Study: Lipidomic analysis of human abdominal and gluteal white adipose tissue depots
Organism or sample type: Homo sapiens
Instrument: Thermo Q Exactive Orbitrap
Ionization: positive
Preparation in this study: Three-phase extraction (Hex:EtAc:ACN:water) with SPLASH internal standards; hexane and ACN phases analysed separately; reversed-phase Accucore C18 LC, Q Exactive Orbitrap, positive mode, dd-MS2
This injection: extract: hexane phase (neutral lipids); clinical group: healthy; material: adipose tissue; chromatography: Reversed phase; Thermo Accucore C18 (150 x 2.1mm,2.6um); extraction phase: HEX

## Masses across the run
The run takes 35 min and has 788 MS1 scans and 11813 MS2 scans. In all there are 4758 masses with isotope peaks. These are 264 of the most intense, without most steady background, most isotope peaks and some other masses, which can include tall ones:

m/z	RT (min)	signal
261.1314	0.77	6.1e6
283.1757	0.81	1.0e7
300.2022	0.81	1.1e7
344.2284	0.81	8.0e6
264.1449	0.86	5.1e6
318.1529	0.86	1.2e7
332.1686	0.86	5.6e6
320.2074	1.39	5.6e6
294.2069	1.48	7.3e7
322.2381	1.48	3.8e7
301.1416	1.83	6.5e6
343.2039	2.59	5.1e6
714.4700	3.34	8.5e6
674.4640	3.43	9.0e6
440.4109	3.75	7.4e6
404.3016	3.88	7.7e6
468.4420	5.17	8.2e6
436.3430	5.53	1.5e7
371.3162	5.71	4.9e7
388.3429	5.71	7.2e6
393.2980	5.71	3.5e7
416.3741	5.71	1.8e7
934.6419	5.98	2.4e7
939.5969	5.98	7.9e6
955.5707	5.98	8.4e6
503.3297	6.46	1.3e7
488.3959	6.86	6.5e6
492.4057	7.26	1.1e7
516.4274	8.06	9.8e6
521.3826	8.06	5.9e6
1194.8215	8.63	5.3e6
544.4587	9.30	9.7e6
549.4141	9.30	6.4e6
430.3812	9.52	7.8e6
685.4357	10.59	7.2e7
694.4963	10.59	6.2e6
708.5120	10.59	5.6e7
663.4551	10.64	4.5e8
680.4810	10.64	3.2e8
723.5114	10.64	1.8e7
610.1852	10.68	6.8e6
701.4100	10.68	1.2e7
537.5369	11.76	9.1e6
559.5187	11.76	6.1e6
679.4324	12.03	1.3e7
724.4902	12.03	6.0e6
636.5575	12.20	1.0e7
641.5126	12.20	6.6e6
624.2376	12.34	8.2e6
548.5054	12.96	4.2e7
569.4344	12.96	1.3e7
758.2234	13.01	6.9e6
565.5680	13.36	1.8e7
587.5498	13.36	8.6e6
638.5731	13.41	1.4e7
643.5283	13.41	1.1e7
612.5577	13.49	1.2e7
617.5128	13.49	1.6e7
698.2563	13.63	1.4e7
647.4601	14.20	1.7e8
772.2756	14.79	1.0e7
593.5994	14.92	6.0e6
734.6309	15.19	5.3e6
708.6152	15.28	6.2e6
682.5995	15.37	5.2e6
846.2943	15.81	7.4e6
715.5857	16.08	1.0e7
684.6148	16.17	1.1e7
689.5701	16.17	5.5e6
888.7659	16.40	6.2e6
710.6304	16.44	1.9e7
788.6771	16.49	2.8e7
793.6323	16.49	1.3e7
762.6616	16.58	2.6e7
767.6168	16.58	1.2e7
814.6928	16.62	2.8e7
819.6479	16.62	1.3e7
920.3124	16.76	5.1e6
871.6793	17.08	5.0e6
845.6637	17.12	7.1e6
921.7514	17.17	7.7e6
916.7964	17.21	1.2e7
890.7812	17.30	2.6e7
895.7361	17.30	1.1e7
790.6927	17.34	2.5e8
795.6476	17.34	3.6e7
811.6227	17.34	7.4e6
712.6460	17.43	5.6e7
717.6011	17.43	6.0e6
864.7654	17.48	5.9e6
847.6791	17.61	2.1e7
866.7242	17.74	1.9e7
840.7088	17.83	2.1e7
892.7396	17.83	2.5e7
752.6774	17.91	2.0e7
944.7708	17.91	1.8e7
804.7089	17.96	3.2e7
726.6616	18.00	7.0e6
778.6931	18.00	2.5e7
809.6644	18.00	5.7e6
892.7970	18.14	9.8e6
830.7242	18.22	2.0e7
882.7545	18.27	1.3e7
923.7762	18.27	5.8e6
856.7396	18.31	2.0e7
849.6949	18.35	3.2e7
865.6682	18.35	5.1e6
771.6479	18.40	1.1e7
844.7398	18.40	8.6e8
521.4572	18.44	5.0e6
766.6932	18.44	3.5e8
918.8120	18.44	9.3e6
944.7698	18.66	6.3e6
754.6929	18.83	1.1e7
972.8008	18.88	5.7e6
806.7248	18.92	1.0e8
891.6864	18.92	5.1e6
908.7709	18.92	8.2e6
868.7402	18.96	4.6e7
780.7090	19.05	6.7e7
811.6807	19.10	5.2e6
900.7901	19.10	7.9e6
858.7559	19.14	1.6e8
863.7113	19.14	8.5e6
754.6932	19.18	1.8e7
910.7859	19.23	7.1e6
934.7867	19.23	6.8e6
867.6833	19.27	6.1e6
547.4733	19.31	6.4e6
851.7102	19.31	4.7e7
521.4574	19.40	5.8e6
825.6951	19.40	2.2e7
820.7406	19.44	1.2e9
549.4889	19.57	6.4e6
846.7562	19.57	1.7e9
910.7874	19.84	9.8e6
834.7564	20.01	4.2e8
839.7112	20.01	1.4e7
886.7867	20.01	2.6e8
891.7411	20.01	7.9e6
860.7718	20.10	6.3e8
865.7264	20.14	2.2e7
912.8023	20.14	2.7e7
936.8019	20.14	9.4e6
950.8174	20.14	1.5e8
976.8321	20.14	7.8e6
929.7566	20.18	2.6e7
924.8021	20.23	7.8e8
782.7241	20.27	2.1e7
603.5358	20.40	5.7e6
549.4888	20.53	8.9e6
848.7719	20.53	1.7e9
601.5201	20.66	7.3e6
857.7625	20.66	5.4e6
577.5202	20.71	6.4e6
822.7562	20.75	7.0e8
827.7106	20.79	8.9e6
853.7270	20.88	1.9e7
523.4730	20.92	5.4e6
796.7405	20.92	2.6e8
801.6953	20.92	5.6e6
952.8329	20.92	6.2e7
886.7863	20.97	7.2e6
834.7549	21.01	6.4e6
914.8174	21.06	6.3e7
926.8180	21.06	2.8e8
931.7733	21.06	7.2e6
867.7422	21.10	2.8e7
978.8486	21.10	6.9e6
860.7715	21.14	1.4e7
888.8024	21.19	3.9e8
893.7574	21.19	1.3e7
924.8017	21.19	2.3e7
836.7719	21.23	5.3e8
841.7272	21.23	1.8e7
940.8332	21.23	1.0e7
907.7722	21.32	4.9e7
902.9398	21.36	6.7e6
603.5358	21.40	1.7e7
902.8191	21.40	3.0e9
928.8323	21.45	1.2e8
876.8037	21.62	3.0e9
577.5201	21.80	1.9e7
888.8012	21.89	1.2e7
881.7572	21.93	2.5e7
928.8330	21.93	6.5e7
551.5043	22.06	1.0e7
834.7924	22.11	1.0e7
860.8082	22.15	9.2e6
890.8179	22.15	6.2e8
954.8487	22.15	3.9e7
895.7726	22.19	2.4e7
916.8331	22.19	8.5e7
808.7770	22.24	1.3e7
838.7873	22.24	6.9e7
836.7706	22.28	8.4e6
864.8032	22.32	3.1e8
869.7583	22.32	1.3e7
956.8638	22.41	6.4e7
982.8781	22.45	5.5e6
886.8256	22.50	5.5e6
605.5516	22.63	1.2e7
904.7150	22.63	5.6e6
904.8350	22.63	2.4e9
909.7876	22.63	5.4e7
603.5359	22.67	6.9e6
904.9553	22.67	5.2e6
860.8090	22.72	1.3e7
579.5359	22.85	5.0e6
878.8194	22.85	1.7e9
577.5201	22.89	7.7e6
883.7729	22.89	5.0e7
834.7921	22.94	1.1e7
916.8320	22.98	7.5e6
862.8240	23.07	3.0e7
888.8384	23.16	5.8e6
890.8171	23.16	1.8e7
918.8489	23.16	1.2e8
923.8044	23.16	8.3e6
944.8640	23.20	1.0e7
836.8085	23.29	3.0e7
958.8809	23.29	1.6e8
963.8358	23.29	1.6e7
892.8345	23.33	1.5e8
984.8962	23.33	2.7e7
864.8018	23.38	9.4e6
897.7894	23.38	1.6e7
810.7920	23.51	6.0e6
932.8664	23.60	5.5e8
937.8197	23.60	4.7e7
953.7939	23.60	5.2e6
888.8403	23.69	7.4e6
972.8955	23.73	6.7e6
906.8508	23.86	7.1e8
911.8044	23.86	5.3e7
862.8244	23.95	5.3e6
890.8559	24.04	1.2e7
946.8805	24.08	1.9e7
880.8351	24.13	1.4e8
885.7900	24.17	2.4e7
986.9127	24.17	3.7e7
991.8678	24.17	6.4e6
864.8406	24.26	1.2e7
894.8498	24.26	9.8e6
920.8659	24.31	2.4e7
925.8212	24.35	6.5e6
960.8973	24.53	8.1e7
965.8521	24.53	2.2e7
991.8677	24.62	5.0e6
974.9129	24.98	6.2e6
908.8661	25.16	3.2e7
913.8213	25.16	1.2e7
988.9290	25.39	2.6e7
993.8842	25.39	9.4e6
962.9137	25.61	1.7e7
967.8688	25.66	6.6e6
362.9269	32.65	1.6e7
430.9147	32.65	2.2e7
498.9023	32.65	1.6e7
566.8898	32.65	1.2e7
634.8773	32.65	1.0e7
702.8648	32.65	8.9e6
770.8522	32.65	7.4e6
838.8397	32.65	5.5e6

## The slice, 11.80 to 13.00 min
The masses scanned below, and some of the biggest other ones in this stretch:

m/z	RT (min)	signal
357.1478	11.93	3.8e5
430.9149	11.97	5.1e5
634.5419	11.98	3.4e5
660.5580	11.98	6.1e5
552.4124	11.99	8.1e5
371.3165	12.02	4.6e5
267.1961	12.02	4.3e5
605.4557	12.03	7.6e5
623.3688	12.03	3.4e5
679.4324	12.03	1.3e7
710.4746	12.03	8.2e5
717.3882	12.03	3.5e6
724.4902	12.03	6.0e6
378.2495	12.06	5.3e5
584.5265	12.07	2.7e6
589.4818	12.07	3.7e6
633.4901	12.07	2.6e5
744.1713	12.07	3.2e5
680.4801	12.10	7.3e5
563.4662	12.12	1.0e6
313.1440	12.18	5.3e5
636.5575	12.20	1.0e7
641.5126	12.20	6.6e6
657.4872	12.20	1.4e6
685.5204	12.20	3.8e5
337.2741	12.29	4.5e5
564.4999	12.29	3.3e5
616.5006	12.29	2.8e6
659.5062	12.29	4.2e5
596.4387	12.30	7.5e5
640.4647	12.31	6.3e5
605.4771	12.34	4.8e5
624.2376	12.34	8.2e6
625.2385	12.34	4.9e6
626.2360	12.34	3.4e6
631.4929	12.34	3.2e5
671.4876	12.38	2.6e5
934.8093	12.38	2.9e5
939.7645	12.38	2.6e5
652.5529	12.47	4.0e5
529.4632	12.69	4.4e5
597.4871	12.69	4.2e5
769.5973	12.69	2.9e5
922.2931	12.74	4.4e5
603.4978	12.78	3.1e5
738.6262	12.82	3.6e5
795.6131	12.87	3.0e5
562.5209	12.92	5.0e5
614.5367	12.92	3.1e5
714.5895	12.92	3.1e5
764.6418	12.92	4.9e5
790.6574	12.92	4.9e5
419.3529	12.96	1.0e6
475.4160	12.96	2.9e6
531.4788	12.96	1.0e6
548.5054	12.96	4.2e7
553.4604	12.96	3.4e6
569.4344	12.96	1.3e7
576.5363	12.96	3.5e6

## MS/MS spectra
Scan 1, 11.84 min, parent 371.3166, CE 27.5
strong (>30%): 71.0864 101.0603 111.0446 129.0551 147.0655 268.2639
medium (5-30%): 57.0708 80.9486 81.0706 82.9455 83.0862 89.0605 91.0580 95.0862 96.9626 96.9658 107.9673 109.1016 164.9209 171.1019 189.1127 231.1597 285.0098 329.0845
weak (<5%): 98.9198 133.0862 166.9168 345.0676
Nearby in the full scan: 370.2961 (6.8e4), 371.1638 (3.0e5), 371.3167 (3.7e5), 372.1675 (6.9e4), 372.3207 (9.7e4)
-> Tentatively Di(2-ethylhexyl) adipate, CCCCC(CC)COC(=O)CCCCC(=O)OCC(CC)CCCC (C22H42O4, [M+H]+). Class: Fatty Acyls. The spectrum may be mixed.
Fragment ions:
  m/z 57.0708 C4H9+
  m/z 71.0864 C5H11+
  m/z 81.0706 C6H9+
  m/z 83.0862 C6H11+
  m/z 95.0862 C7H11+
  m/z 101.0603 C5H9O2+
  m/z 109.1016 C8H13+
  m/z 111.0446 C6H7O2+
  m/z 129.0551 C6H9O3+
  m/z 147.0655 C6H11O4+
  m/z 171.1019 C9H15O3+
  m/z 189.1127 C9H17O4+ loss of C13H26
  m/z 231.1597 C12H23O4+ loss of C10H20
Chance of each structure for C22H42O4 [M+H]+:
  Di(2-ethylhexyl) adipate, CCCCC(CC)COC(=O)CCCCC(=O)OCC(CC)CCCC (0.67)
  Dioctyl adipate, CCCCCCCCOC(=O)CCCCC(=O)OCCCCCCCC (0.08)
  none of these (0.25)

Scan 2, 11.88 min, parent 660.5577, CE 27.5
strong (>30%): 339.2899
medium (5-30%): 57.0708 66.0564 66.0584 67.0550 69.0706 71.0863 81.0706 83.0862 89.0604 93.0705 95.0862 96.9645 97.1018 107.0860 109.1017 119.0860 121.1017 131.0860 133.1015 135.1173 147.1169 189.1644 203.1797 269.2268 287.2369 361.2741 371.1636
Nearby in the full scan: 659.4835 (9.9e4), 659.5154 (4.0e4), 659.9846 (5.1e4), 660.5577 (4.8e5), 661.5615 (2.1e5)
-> Ion C41H74NO5+, likely [M+NH4]+ of C41H70O5; structure open. Class: Glycerolipids.
Fragment ions:
  m/z 57.0708 C4H9+
  m/z 67.0550 C5H7+
  m/z 69.0706 C5H9+
  m/z 71.0863 C5H11+
  m/z 81.0706 C6H9+
  m/z 83.0862 C6H11+
  m/z 93.0705 C7H9+
  m/z 95.0862 C7H11+
  m/z 97.1018 C7H13+
  m/z 107.0860 C8H11+
  m/z 109.1017 C8H13+
  m/z 119.0860 C9H11+
  m/z 131.0860 C10H11+
  m/z 133.1015 C10H13+
  m/z 147.1169 C11H15+
  m/z 189.1644 C14H21+
  m/z 203.1797 C15H23+
  m/z 269.2268 C20H29+
  m/z 339.2899 C21H39O3+

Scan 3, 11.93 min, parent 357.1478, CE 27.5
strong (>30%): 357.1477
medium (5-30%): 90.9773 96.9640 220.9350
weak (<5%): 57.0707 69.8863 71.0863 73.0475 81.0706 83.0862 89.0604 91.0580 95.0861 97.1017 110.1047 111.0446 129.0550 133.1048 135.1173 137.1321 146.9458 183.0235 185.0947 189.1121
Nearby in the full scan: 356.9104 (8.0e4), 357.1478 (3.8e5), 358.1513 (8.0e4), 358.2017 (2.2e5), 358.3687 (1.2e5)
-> Fragments with one fitting formula: 129.0550 C6H9O3+, 111.0446 C6H7O2+, 97.1017 C7H13+, 95.0861 C7H11+, 89.0604 C4H9O2+, 83.0862 C6H11+, 81.0706 C6H9+, 71.0863 C5H11+, 57.0707 C4H9+.

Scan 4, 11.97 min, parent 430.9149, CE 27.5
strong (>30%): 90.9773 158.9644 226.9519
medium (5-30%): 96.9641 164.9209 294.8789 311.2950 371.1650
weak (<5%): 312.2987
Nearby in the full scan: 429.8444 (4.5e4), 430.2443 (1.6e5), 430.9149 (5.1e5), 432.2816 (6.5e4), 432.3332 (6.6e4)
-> Likely salt cluster ion.

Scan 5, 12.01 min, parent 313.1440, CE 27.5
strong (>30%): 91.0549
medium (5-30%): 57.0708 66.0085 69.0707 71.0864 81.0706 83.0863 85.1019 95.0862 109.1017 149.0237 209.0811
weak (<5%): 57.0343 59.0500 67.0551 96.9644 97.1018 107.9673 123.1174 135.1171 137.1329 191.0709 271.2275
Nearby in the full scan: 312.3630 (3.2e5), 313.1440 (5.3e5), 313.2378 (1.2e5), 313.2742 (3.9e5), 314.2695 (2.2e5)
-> [M+H]+ of C19H20O4; probably Benzyl butyl phthalate, CCCCOC(=O)c1ccccc1C(=O)OCc1ccccc1 or a near isomer. Class: Benzene and substituted derivatives. The spectrum may be mixed.
Fragment ions:
  m/z 57.0708 C4H9+
  m/z 59.0500 C3H7O+
  m/z 67.0551 C5H7+
  m/z 69.0707 C5H9+
  m/z 71.0864 C5H11+
  m/z 81.0706 C6H9+
  m/z 83.0863 C6H11+
  m/z 85.1019 C6H13+
  m/z 91.0549 C7H7+
  m/z 95.0862 C7H11+
  m/z 97.1018 C7H13+
  m/z 109.1017 C8H13+
  m/z 149.0237 C8H5O3+ loss of C11H16O
  m/z 209.0811 C11H13O4+ loss of C8H8

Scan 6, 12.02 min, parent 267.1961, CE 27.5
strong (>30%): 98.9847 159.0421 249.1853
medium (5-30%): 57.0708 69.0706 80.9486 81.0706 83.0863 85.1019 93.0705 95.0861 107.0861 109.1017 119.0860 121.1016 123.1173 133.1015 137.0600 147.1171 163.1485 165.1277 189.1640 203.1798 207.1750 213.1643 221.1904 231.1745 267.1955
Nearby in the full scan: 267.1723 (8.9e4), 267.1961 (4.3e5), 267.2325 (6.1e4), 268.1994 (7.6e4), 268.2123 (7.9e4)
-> Ion formula C16H27O3+; adduct and structure open.
Fragment ions:
  m/z 57.0708 C4H9+
  m/z 69.0706 C5H9+ loss of C11H18O3
  m/z 81.0706 C6H9+ loss of C10H18O3
  m/z 83.0863 C6H11+ loss of C10H16O3
  m/z 85.1019 C6H13+ loss of C10H14O3
  m/z 93.0705 C7H9+ loss of C9H18O3
  m/z 95.0861 C7H11+ loss of C9H16O3
  m/z 107.0861 C8H11+ loss of C8H16O3
  m/z 109.1017 C8H13+ loss of C8H14O3
  m/z 119.0860 C9H11+ loss of C7H16O3
  m/z 133.1015 C10H13+ loss of C6H14O3
  m/z 137.0600 C8H9O2+ loss of C8H18O
  m/z 147.1171 C11H15+ loss of C5H12O3
  m/z 163.1485 C12H19+ loss of C4H8O3
  m/z 165.1277 C11H17O+ loss of C5H10O2
  m/z 189.1640 C14H21+ loss of C2H6O3
  m/z 203.1798 C15H23+ loss of CH2O2 + H2O
  m/z 207.1750 C14H23O+ loss of C2H4O2
  m/z 213.1643 C16H21+ loss of 3 H2O
  m/z 221.1904 C15H25O+ loss of CH2O2
  m/z 231.1745 C16H23O+ loss of 2 H2O
  m/z 249.1853 C16H25O2+ loss of H2O
  m/z 267.1955 C16H27O3+ (precursor)

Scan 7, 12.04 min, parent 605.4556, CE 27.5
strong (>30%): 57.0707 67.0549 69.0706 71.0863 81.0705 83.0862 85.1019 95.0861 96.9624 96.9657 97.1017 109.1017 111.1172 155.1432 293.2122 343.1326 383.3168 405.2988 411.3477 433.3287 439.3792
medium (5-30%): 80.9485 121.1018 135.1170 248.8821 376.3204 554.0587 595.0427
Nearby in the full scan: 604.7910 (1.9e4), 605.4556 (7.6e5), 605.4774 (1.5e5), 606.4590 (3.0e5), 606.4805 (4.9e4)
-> Best ion formula, uncertain: C35H66KO5+.
Fragment ions:
  m/z 57.0707 C4H9+
  m/z 67.0549 C5H7+
  m/z 69.0706 C5H9+
  m/z 71.0863 C5H11+
  m/z 81.0705 C6H9+
  m/z 83.0862 C6H11+
  m/z 85.1019 C6H13+
  m/z 95.0861 C7H11+
  m/z 97.1017 C7H13+
  m/z 109.1017 C8H13+
  m/z 111.1172 C8H15+
  m/z 155.1432 C10H19O+
  m/z 293.2122 C18H29O3+
  m/z 383.3168 C23H43O4+
  m/z 411.3477 C25H47O4+ loss of C10H19KO
  m/z 439.3792 C27H51O4+ loss of C8H15KO

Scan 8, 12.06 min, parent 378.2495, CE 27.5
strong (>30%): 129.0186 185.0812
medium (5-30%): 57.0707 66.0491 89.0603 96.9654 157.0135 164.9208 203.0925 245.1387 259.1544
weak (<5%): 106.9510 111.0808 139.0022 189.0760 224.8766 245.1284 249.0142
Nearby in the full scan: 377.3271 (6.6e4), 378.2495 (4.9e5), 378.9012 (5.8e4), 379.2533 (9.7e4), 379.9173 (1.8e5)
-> Likely Tributyl citrate, CCCCOC(=O)CC(O)(CC(=O)OCCCC)C(=O)OCCCC (C18H32O7, [M+NH4]+). Class: Carboxylic acids and derivatives.
Fragment ions:
  m/z 57.0707 C4H9+
  m/z 89.0603 C4H9O2+
  m/z 129.0186 C5H5O4+
  m/z 157.0135 C6H5O5+
  m/z 185.0812 C9H13O4+
  m/z 203.0925 C9H15O5+ loss of C9H21NO2
  m/z 245.1387 C12H21O5+ loss of C6H15NO2
  m/z 259.1544 C13H23O5+ loss of C5H13NO2
Chance of each structure for C18H32O7 [M+NH4]+:
  Tributyl citrate, CCCCOC(=O)CC(O)(CC(=O)OCCCC)C(=O)OCCCC (0.72)
  tris(2-methylpropyl) 2-hydroxypropane-1,2,3-tricarboxylate, CC(C)COC(=O)CC(O)(CC(=O)OCC(C)C)C(=O)OCC(C)C (0.05)
  dibutyl 2-(1-butylperoxyethenyl)-2-hydroxybutanedioate, C=C(OOCCCC)C(O)(CC(=O)OCCCC)C(=O)OCCCC (0.03)
  none of these (0.20)

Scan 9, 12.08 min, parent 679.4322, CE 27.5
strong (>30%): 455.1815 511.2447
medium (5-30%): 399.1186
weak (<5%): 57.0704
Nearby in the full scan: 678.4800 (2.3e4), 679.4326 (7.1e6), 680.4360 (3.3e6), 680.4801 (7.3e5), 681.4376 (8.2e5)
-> Ranked ion formulas (unconfirmed): C52H55+ 0.08.

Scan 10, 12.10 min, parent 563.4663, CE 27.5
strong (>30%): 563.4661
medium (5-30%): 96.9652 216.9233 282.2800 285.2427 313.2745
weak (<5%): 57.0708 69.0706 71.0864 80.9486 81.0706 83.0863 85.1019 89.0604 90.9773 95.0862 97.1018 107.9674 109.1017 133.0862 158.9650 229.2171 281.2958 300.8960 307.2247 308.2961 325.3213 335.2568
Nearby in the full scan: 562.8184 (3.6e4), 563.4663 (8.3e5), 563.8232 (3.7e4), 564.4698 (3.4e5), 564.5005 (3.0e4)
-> Best ion formula, uncertain: C33H64NaO5+.

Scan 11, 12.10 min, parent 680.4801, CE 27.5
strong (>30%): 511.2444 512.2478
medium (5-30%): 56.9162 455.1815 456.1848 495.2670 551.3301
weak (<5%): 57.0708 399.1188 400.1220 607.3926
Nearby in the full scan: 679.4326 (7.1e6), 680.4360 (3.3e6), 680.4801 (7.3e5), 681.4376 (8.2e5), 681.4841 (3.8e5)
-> Best ion formula, uncertain: C42H67NO4P+. Some main peaks are unassigned, so the spectrum may be mixed. The spectrum may be mixed.

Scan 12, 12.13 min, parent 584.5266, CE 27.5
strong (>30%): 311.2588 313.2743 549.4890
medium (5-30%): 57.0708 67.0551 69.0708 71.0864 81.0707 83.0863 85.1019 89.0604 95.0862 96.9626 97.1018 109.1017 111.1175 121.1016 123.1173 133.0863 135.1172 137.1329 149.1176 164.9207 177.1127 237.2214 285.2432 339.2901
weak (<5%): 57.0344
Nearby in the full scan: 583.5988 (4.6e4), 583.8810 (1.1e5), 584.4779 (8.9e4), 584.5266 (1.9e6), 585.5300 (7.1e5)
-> Comes out with scan 7, and the two masses fit one molecule, C35H66O5, as [M+K]+ there and [M+NH4]+ here. DG 16:0_16:1, C35H66O5, [M+NH4]+; diacylglycerol by its class-specific fragments.
Fragment ions:
  m/z 57.0344 C3H5O+
  m/z 57.0708 C4H9+
  m/z 67.0551 C5H7+
  m/z 69.0708 C5H9+
  m/z 71.0864 C5H11+
  m/z 81.0707 C6H9+
  m/z 83.0863 C6H11+
  m/z 85.1019 C6H13+
  m/z 95.0862 C7H11+
  m/z 97.1018 C7H13+
  m/z 109.1017 C8H13+
  m/z 111.1175 C8H15+
  m/z 137.1329 C10H17+
  m/z 285.2432 C17H33O3+
  m/z 311.2588 C19H35O3+
  m/z 313.2743 C19H37O3+
  m/z 339.2901 C21H39O3+
  m/z 549.4890 C35H65O4+ loss of H2O + NH3

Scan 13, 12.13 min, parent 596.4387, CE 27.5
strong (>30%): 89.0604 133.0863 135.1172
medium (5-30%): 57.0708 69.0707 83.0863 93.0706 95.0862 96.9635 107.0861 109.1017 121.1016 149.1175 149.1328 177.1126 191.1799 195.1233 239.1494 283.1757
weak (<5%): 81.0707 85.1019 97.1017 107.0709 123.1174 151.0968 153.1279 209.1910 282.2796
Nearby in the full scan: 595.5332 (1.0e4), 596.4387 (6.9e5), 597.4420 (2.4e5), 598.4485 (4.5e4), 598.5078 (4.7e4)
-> Best ion formula, uncertain: C30H62NO10+.
Fragment ions:
  m/z 57.0708 C4H9+
  m/z 69.0707 C5H9+
  m/z 83.0863 C6H11+
  m/z 89.0604 C4H9O2+
  m/z 93.0706 C7H9+
  m/z 95.0862 C7H11+
  m/z 107.0709 C4H11O3+
  m/z 107.0861 C8H11+
  m/z 109.1017 C8H13+
  m/z 133.0863 C6H13O3+
  m/z 151.0968 C6H15O4+
  m/z 153.1279 C10H17O+
  m/z 177.1126 C8H17O4+
  m/z 191.1799 C14H23+
  m/z 195.1233 C8H19O5+
  m/z 239.1494 C10H23O6+
  m/z 283.1757 C12H27O7+

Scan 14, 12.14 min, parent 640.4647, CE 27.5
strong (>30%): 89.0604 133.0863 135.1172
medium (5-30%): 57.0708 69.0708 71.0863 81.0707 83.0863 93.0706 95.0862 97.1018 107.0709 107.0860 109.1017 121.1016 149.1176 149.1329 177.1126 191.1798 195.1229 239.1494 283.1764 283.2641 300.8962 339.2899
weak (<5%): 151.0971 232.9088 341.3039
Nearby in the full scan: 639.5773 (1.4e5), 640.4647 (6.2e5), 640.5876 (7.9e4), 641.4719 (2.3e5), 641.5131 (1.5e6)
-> Best ion formula, uncertain: C32H66NO11+. The call may need more than this one scan.
Fragment ions:
  m/z 57.0708 C4H9+
  m/z 69.0708 C5H9+
  m/z 71.0863 C5H11+
  m/z 81.0707 C6H9+
  m/z 83.0863 C6H11+
  m/z 89.0604 C4H9O2+
  m/z 93.0706 C7H9+
  m/z 95.0862 C7H11+
  m/z 97.1018 C7H13+
  m/z 107.0709 C4H11O3+
  m/z 107.0860 C8H11+
  m/z 109.1017 C8H13+
  m/z 133.0863 C6H13O3+
  m/z 151.0971 C6H15O4+
  m/z 177.1126 C8H17O4+
  m/z 191.1798 C14H23+
  m/z 195.1229 C8H19O5+
  m/z 239.1494 C10H23O6+
  m/z 283.1764 C12H27O7+
  m/z 283.2641 C18H35O2+
  m/z 339.2899 C21H39O3+

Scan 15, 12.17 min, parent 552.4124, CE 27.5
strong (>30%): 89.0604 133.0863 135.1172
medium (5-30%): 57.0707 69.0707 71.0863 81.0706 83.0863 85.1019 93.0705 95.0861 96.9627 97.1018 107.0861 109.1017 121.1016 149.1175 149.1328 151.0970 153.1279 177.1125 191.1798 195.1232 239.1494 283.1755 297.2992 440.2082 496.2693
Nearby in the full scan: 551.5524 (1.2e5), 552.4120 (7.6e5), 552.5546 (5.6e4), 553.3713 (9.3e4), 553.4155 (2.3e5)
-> Best ion formula, uncertain: C28H58NO9+.
Fragment ions:
  m/z 57.0707 C4H9+
  m/z 69.0707 C5H9+
  m/z 71.0863 C5H11+
  m/z 81.0706 C6H9+
  m/z 83.0863 C6H11+
  m/z 85.1019 C6H13+
  m/z 89.0604 C4H9O2+
  m/z 93.0705 C7H9+
  m/z 95.0861 C7H11+
  m/z 97.1018 C7H13+
  m/z 107.0861 C8H11+
  m/z 109.1017 C8H13+
  m/z 133.0863 C6H13O3+
  m/z 151.0970 C6H15O4+
  m/z 153.1279 C10H17O+
  m/z 177.1125 C8H17O4+
  m/z 191.1798 C14H23+
  m/z 195.1232 C8H19O5+
  m/z 239.1494 C10H23O6+
  m/z 283.1755 C12H27O7+

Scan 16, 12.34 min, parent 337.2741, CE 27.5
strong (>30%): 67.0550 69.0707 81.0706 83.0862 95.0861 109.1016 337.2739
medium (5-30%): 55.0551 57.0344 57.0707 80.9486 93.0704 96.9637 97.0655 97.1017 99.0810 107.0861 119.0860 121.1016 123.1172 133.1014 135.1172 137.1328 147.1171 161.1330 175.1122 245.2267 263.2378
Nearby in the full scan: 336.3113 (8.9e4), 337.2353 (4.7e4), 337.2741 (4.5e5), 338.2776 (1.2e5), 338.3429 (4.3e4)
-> Ion formula C21H37O3+; adduct and structure open.
Fragment ions:
  m/z 55.0551 C4H7+
  m/z 57.0344 C3H5O+
  m/z 57.0707 C4H9+
  m/z 67.0550 C5H7+
  m/z 69.0707 C5H9+
  m/z 81.0706 C6H9+
  m/z 83.0862 C6H11+
  m/z 93.0704 C7H9+
  m/z 95.0861 C7H11+
  m/z 97.0655 C6H9O+
  m/z 97.1017 C7H13+
  m/z 99.0810 C6H11O+
  m/z 107.0861 C8H11+
  m/z 109.1016 C8H13+
  m/z 119.0860 C9H11+
  m/z 133.1014 C10H13+
  m/z 137.1328 C10H17+
  m/z 147.1171 C11H15+ loss of C10H22O3
  m/z 161.1330 C12H17+ loss of C9H20O3
  m/z 175.1122 C12H15O+
  m/z 245.2267 C18H29+ loss of C3H8O3
  m/z 263.2378 C18H31O+ loss of C3H6O2
  m/z 337.2739 C21H37O3+ (precursor)

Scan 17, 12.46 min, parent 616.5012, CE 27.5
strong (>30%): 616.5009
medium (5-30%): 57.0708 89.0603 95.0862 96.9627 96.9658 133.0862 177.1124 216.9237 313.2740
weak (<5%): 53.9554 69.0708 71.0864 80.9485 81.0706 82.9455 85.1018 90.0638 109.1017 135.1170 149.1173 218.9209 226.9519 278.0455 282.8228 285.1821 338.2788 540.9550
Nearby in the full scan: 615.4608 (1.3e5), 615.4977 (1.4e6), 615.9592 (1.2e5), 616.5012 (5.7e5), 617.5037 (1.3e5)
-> Best ion formula, uncertain: C37H68NaO5+.

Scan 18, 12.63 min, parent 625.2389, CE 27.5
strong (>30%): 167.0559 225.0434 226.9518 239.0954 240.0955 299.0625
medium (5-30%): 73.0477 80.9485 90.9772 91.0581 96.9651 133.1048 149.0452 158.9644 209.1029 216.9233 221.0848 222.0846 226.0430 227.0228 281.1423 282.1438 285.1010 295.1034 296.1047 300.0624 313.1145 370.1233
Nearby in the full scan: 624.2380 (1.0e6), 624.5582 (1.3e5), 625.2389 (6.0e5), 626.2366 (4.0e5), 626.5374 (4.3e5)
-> Fragments with one fitting formula: 149.0452 C5H9O5+.

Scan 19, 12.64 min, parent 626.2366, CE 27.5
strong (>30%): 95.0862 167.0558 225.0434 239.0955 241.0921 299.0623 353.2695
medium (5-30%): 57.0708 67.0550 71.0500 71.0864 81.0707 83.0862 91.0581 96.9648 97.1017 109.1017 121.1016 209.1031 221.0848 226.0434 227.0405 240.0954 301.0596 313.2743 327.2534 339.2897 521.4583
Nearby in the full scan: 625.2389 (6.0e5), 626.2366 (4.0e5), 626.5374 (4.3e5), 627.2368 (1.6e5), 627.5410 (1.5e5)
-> Fragments with one fitting formula: 109.1017 C8H13+, 97.1017 C7H13+, 95.0862 C7H11+, 83.0862 C6H11+, 81.0707 C6H9+, 71.0864 C5H11+, 71.0500 C4H7O+, 67.0550 C5H7+, 57.0708 C4H9+. The spectrum may be mixed.

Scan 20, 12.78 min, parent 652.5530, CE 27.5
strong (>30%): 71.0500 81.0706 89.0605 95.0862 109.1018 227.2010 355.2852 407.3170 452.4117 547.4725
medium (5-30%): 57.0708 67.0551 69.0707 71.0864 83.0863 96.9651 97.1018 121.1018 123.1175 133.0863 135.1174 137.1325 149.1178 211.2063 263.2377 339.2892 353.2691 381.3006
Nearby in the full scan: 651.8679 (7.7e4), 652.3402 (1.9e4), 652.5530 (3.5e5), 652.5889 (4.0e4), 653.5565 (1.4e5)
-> Ion formula C39H74NO6+; adduct and structure open. Class: Glycerolipids.
Fragment ions:
  m/z 57.0708 C4H9+
  m/z 67.0551 C5H7+
  m/z 69.0707 C5H9+
  m/z 71.0500 C4H7O+
  m/z 71.0864 C5H11+
  m/z 81.0706 C6H9+
  m/z 83.0863 C6H11+
  m/z 95.0862 C7H11+
  m/z 97.1018 C7H13+
  m/z 109.1018 C8H13+
  m/z 137.1325 C10H17+
  m/z 211.2063 C14H27O+
  m/z 227.2010 C14H27O2+
  m/z 263.2377 C18H31O+
  m/z 353.2691 C21H37O4+
  m/z 355.2852 C21H39O4+
  m/z 381.3006 C23H41O4+
  m/z 407.3170 C25H43O4+
  m/z 452.4117 C28H54NO3+

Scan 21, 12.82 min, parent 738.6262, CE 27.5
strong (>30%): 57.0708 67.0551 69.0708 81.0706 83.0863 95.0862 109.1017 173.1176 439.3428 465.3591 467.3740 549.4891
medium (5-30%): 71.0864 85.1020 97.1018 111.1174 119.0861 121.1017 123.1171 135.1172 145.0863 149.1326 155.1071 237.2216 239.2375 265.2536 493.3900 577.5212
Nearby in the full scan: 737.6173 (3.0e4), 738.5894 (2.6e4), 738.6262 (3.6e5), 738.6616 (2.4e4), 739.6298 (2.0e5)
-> [M+NH4]+ of C44H80O7; a weak lead is CCCCCC=CCC=CCCCCCCCC(=O)OCC(CO)COC(=O)CCCC(=O)OC(CCCCCCCC)CCCCCCCC or something close to it.
Fragment ions:
  m/z 57.0708 C4H9+
  m/z 67.0551 C5H7+
  m/z 69.0708 C5H9+
  m/z 71.0864 C5H11+
  m/z 81.0706 C6H9+
  m/z 83.0863 C6H11+
  m/z 85.1020 C6H13+
  m/z 95.0862 C7H11+
  m/z 97.1018 C7H13+
  m/z 109.1017 C8H13+
  m/z 111.1174 C8H15+
  m/z 119.0861 C9H11+
  m/z 145.0863 C7H13O3+
  m/z 155.1071 C9H15O2+
  m/z 173.1176 C9H17O3+
  m/z 237.2216 C16H29O+
  m/z 239.2375 C16H31O+
  m/z 265.2536 C18H33O+
  m/z 439.3428 C26H47O5+
  m/z 465.3591 C28H49O5+
  m/z 467.3740 C28H51O5+
  m/z 493.3900 C30H53O5+
  m/z 549.4891 C35H65O4+ loss of C9H19NO3
  m/z 577.5212 C37H69O4+ loss of C7H15NO3

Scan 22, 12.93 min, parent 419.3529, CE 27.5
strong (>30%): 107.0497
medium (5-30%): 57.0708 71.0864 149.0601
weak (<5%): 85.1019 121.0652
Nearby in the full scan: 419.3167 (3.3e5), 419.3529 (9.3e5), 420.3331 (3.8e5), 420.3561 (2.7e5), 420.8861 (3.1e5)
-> Ion formula C27H47O3+; adduct and structure open. Class: Fatty Acyls.
Fragment ions:
  m/z 57.0708 C4H9+
  m/z 71.0864 C5H11+
  m/z 85.1019 C6H13+
  m/z 107.0497 C7H7O+
  m/z 149.0601 C9H9O2+

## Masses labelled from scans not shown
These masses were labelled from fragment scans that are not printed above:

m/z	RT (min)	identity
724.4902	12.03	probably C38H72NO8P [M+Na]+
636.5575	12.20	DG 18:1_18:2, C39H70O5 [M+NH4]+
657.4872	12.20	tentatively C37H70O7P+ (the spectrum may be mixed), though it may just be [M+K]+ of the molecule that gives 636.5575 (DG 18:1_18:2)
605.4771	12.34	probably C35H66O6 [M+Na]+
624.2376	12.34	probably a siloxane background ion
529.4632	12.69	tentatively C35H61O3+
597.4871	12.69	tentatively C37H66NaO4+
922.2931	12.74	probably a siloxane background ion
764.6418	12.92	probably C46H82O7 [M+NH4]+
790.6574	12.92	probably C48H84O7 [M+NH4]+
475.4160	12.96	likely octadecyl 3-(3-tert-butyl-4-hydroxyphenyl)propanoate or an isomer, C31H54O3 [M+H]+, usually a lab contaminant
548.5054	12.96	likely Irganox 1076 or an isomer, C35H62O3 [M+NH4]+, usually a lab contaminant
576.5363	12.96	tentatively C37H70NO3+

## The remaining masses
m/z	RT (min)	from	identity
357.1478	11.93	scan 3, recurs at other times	unknown (perhaps background, or a peak's tail)
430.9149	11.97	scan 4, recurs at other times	probably a salt cluster ion (perhaps background, or a peak's tail)
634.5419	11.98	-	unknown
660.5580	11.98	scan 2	probably C41H70O5 [M+NH4]+
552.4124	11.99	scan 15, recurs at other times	tentatively C28H58NO9+ (perhaps background, or a peak's tail)
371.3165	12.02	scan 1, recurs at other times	tentatively Di(2-ethylhexyl) adipate, C22H42O4 [M+H]+ (the spectrum may be mixed), usually a lab contaminant (perhaps background, or a peak's tail)
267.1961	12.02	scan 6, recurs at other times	C16H27O3+ (perhaps background, or a peak's tail)
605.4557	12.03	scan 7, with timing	probably [M+K]+ of the molecule that gives 584.5265 (DG 16:0_16:1)
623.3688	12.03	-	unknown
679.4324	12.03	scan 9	unknown
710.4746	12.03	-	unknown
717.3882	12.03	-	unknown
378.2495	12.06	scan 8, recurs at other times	likely Tributyl citrate, C18H32O7 [M+NH4]+, usually a lab contaminant (perhaps background, or a peak's tail)
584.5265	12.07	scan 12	DG 16:0_16:1, C35H66O5 [M+NH4]+
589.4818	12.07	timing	probably [M+Na]+ of the molecule that gives 584.5265 (DG 16:0_16:1)
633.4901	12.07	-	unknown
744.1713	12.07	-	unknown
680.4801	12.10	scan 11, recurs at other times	tentatively C42H67NO4P+ (the spectrum may be mixed) (perhaps background, or a peak's tail)
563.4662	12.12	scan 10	tentatively C33H64NaO5+
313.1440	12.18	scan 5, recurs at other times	likely Benzyl butyl phthalate or an isomer, C19H20O4 [M+H]+ (the spectrum may be mixed), usually a lab contaminant (perhaps background, or a peak's tail)
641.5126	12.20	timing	probably [M+Na]+ of the molecule that gives 636.5575 (DG 18:1_18:2)
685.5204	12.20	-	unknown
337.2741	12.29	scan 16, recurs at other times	C21H37O3+ (perhaps background, or a peak's tail)
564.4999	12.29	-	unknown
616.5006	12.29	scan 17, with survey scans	probably an isotope peak of 615.4973
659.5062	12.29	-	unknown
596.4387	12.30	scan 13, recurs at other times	tentatively C30H62NO10+ (perhaps background, or a peak's tail)
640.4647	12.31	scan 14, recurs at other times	tentatively C32H66NO11+ (perhaps background, or a peak's tail)
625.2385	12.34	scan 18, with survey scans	probably an isotope peak of 624.2376
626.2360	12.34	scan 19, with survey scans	probably an isotope peak of 624.2376
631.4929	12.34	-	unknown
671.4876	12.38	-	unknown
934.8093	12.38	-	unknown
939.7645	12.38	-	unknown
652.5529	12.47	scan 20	C39H74NO6+
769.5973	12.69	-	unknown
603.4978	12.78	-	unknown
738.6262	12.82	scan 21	tentatively CCCCCC=CCC=CCCCCCCCC(=O)OCC(CO)COC(=O)CCCC(=O)OC(CCCCCCCC)CCCCCCCC or an isomer, C44H80O7 [M+NH4]+
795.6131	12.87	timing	probably [M+Na]+ of the molecule that gives 790.6574 (C48H84O7)
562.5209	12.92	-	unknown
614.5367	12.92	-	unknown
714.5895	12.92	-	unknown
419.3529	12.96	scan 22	C27H47O3+
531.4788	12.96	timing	probably [M+H]+ of the molecule that gives 548.5054 (likely Irganox 1076 or an isomer), usually a lab contaminant
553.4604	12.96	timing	probably [M+Na]+ of the molecule that gives 548.5054 (likely Irganox 1076 or an isomer), usually a lab contaminant
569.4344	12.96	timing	probably [M+K]+ of the molecule that gives 548.5054 (likely Irganox 1076 or an isomer), usually a lab contaminant

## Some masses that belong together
- At 12.07 min, 3 masses probably come from one molecule, DG 16:0_16:1 (C35H66O5): 584.5265 [M+NH4]+, 589.4818 [M+Na]+ and 605.4557 [M+K]+.
- At 12.20 min, 2 masses probably come from one molecule, DG 18:1_18:2 (C39H70O5): 636.5575 [M+NH4]+ and 641.5126 [M+Na]+.
- At 12.92 min, 2 masses probably come from one molecule, C48H84O7: 790.6574 [M+NH4]+ and 795.6131 [M+Na]+.
- At 12.96 min, 4 masses probably come from one molecule, likely Irganox 1076 or an isomer (C35H62O3), usually a lab contaminant: 548.5054 [M+NH4]+, 531.4788 [M+H]+, 553.4604 [M+Na]+ and 569.4344 [M+K]+.